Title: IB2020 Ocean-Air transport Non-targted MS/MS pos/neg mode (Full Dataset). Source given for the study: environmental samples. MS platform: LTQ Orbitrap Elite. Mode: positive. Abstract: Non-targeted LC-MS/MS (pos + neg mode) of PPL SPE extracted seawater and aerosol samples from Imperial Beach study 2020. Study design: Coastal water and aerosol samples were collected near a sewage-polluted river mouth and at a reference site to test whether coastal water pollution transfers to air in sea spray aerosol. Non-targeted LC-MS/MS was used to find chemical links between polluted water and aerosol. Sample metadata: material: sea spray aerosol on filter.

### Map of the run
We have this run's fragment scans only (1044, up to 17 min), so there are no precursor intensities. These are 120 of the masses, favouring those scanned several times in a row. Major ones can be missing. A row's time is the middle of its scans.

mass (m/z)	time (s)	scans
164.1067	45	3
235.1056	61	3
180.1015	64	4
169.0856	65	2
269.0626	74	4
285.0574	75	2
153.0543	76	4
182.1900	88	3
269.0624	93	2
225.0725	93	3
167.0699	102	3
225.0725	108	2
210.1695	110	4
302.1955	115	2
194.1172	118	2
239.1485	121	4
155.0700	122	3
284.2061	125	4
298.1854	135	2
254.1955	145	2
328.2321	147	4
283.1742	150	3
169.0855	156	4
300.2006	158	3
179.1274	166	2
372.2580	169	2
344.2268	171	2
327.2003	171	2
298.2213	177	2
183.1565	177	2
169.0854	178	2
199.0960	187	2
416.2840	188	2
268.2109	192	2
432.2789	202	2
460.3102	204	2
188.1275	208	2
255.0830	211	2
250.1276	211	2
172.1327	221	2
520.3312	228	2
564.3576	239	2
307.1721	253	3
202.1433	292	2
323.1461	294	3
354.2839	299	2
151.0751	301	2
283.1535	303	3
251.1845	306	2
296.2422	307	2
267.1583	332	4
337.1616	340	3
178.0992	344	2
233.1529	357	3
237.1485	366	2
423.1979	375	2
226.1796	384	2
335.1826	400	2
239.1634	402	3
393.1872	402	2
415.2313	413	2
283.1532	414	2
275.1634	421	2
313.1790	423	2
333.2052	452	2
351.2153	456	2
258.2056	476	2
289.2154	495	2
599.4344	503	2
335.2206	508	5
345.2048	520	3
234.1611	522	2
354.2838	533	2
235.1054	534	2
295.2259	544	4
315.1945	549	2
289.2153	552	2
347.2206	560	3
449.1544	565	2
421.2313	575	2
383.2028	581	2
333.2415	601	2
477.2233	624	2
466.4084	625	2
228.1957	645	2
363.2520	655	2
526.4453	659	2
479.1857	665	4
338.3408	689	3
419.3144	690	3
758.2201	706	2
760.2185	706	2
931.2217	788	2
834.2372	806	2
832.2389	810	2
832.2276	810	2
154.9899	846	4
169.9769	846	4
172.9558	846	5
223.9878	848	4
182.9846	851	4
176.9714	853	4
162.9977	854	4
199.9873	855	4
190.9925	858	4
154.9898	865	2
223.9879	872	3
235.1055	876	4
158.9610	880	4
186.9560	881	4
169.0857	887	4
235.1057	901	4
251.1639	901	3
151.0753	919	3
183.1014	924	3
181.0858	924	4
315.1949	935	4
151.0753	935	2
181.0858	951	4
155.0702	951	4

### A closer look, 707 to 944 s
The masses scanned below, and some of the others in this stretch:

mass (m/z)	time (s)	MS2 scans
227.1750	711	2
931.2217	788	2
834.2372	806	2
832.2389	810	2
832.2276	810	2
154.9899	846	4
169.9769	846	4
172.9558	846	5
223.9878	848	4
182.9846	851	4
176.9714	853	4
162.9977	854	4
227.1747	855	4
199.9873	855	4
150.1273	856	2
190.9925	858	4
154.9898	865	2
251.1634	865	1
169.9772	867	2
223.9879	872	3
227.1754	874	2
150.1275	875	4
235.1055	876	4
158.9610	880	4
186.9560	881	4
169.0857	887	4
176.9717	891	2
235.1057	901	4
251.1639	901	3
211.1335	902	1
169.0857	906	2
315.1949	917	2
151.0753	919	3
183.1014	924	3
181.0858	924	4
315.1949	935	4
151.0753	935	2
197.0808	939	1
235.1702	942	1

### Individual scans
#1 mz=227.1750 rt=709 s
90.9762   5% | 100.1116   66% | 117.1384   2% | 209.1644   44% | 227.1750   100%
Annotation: Composition C12H23N2O2+; not identified further.
Peak formulas, by exact mass: 100.1116 = C6H14N+ (C6H9NO2 lost) | 209.1644 = C12H21N2O+ (H2O lost) | 227.1750 = C12H23N2O2+ precursor

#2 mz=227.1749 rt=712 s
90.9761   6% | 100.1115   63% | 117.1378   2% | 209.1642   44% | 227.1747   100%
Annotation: Composition C12H23N2O2+; not identified further.
Peak formulas, by exact mass: 100.1115 = C6H14N+ (C6H9NO2 lost) | 209.1642 = C12H21N2O+ (H2O lost) | 227.1747 = C12H23N2O2+ precursor

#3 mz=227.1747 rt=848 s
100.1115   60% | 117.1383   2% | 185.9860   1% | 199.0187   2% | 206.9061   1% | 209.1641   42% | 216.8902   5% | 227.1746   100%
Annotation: Composition C12H23N2O2+; not identified further.
Peak formulas, by exact mass: 100.1115 = C6H14N+ (C6H9NO2 lost) | 209.1641 = C12H21N2O+ (H2O lost) | 227.1746 = C12H23N2O2+ precursor

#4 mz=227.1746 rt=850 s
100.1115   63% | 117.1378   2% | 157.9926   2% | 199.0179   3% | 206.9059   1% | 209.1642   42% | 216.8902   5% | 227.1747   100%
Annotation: Composition C12H23N2O2+; not identified further.
Peak formulas, by exact mass: 100.1115 = C6H14N+ (C6H9NO2 lost) | 209.1642 = C12H21N2O+ (H2O lost) | 227.1747 = C12H23N2O2+ precursor

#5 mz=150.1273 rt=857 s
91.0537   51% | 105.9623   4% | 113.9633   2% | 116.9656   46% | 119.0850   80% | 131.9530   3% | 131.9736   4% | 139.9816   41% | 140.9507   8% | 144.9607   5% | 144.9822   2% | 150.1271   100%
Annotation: Composition C10H16N+; not identified further. Class: Benzene and substituted derivatives.
Peak formulas, by exact mass: 91.0537 = C7H7+ (C3H9N lost) | 119.0850 = C9H11+ (CH5N lost) | 150.1271 = C10H16N+ precursor

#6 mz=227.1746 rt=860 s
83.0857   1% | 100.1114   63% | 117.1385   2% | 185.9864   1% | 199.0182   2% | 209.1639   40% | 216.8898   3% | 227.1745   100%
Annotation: Composition C12H23N2O2+; not identified further.
Peak formulas, by exact mass: 100.1114 = C6H14N+ (C6H9NO2 lost) | 209.1639 = C12H21N2O+ (H2O lost) | 227.1745 = C12H23N2O2+ precursor

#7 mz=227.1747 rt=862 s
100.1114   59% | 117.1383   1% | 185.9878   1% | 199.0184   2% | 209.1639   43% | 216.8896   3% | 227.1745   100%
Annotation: Composition C12H23N2O2+; not identified further.
Peak formulas, by exact mass: 100.1114 = C6H14N+ (C6H9NO2 lost) | 209.1639 = C12H21N2O+ (H2O lost) | 227.1745 = C12H23N2O2+ precursor

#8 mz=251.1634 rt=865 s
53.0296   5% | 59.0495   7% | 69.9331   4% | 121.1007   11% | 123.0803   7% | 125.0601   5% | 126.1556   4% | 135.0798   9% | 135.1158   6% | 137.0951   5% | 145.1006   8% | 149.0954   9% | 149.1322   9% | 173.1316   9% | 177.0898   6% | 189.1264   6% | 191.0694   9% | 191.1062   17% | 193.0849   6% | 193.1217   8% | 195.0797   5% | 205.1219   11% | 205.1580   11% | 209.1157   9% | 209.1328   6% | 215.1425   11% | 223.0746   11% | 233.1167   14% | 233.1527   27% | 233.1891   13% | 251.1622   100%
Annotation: Likely formula C15H22O3 ([M+H]+, ion C15H23O3+).
Peak formulas, by exact mass: 59.0495 = C3H7O+ (C12H16O2 lost) | 121.1007 = C9H13+ (C6H10O3 lost) | 123.0803 = C8H11O+ (C7H12O2 lost) | 125.0601 = C7H9O2+ (C8H14O lost) | 135.0798 = C9H11O+ (C6H12O2 lost) | 135.1158 = C10H15+ (C5H8O3 lost) | 137.0951 = C9H13O+ (C6H10O2 lost) | 145.1006 = C11H13+ (C4H10O3 lost) | 149.0954 = C10H13O+ (C5H10O2 lost) | 149.1322 = C11H17+ (C4H6O3 lost) | 173.1316 = C13H17+ (C2H6O3 lost) | 177.0898 = C11H13O2+ (C4H10O lost) | 189.1264 = C13H17O+ (C2H6O2 lost) | 191.1062 = C12H15O2+ (C3H8O lost) | 193.0849 = C11H13O3+ (C4H10 lost) | 193.1217 = C12H17O2+ (C3H6O lost) | 205.1219 = C13H17O2+ (C2H6O lost) | 205.1580 = C14H21O+ (CH2O2 lost) | 209.1157 = C12H17O3+ (C3H6 lost) | 215.1425 = C15H19O+ (2 H2O lost) | 233.1527 = C15H21O2+ (H2O lost) | 251.1622 = C15H23O3+ precursor

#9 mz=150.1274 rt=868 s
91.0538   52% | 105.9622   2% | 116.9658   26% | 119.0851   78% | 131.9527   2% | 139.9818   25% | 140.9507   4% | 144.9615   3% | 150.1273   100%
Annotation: Composition C10H16N+; not identified further. Class: Benzene and substituted derivatives.
Peak formulas, by exact mass: 91.0538 = C7H7+ (C3H9N lost) | 119.0851 = C9H11+ (CH5N lost) | 150.1273 = C10H16N+ precursor

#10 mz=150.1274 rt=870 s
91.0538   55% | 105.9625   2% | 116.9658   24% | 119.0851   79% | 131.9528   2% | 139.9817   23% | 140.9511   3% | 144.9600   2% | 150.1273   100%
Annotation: Composition C10H16N+; not identified further. Class: Benzene and substituted derivatives.
Peak formulas, by exact mass: 91.0538 = C7H7+ (C3H9N lost) | 119.0851 = C9H11+ (CH5N lost) | 150.1273 = C10H16N+ precursor

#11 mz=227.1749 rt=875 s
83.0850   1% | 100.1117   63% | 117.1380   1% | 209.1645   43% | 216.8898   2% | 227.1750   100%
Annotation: Composition C12H23N2O2+; not identified further.
Peak formulas, by exact mass: 100.1117 = C6H14N+ (C6H9NO2 lost) | 209.1645 = C12H21N2O+ (H2O lost) | 227.1750 = C12H23N2O2+ precursor

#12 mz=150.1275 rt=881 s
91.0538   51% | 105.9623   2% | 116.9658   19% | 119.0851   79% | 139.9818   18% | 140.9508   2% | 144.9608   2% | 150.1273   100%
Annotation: Composition C10H16N+; not identified further. Class: Benzene and substituted derivatives.
Peak formulas, by exact mass: 91.0538 = C7H7+ (C3H9N lost) | 119.0851 = C9H11+ (CH5N lost) | 150.1273 = C10H16N+ precursor

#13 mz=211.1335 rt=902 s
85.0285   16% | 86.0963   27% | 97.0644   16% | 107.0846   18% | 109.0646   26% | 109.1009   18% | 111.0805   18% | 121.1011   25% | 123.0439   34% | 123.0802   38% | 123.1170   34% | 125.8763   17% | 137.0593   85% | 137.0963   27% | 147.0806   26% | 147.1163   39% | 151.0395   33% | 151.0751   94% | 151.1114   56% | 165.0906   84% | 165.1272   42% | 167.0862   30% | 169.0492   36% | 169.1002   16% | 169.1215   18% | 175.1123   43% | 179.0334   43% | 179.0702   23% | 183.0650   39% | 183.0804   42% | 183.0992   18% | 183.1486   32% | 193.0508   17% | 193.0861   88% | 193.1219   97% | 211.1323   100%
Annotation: Precursor loses H2O to 193.1219, 2 H2O to 175.1123, C2H6O to 165.0906, C2H4O2 to 151.1114. Fragments with one fitting formula: 169.1215 C10H17O2+, 169.1002 C13H13+, 165.1272 C11H17O+, 165.0906 C10H13O2+, 151.1114 C10H15O+, 151.0751 C9H11O2+, 147.1163 C11H15+, 137.0593 C8H9O2+, 123.0802 C8H11O+, 123.0439 C7H7O2+, 121.1011 C9H13+, 111.0805 C7H11O+, 109.1009 C8H13+, 109.0646 C7H9O+, 97.0644 C6H9O+, 86.0963 C5H12N+, 85.0285 C4H5O2+. Often a marker: 86.0963 (leucine or isoleucine immonium); isomers are possible. No confident formula. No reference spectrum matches.

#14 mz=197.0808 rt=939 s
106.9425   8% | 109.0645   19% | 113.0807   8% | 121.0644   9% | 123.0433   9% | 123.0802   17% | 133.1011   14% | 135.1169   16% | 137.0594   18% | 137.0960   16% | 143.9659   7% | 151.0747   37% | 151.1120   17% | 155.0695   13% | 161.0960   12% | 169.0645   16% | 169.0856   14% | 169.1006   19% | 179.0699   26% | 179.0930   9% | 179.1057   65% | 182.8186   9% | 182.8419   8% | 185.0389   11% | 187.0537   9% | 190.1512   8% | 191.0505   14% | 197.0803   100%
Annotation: Composition C10H13O4+; not identified further.

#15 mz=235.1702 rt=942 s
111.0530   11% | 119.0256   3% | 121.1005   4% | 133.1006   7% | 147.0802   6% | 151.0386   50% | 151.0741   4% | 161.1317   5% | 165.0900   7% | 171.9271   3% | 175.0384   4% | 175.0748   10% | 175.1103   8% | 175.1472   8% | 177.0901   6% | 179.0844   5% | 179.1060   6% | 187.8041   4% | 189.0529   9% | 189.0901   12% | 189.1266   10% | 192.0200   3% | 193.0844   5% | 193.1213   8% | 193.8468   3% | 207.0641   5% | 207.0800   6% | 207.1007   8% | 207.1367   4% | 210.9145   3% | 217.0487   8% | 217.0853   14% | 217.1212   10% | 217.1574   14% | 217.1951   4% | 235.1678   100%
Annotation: Fragments with one fitting formula: 161.1317 C12H17+, 133.1006 C10H13+, 121.1005 C9H13+. No confident formula. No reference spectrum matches.

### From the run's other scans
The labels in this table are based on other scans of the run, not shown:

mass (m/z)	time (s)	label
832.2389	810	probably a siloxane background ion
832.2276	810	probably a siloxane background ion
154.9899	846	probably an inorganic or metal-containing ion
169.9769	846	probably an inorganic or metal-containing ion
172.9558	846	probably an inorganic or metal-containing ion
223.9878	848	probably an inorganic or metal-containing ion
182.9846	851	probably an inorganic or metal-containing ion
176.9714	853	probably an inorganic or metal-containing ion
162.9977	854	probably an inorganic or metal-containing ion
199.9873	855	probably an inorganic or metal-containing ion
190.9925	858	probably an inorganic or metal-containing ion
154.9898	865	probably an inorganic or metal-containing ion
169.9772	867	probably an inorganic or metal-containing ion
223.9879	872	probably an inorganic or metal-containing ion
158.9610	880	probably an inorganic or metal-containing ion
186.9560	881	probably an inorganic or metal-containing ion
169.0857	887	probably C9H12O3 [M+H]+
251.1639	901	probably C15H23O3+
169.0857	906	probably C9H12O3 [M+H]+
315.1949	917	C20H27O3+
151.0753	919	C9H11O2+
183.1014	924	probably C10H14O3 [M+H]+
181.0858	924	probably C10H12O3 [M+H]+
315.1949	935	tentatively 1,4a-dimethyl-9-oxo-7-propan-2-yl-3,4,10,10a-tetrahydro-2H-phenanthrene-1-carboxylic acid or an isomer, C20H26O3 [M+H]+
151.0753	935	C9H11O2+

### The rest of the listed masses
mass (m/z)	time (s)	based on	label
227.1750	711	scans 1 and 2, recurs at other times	C12H23N2O2+ (perhaps background, or a peak's tail)
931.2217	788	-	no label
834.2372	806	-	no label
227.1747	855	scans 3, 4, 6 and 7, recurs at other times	C12H23N2O2+ (perhaps background, or a peak's tail)
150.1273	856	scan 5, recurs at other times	C10H16N+ (perhaps background, or a peak's tail)
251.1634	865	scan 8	probably C15H22O3 [M+H]+
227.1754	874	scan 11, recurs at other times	C12H23N2O2+ (perhaps background, or a peak's tail)
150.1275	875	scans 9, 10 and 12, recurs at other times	C10H16N+ (perhaps background, or a peak's tail)
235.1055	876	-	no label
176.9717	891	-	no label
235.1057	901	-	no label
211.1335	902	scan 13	no label
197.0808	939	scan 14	probably C10H13O4+
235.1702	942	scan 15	no label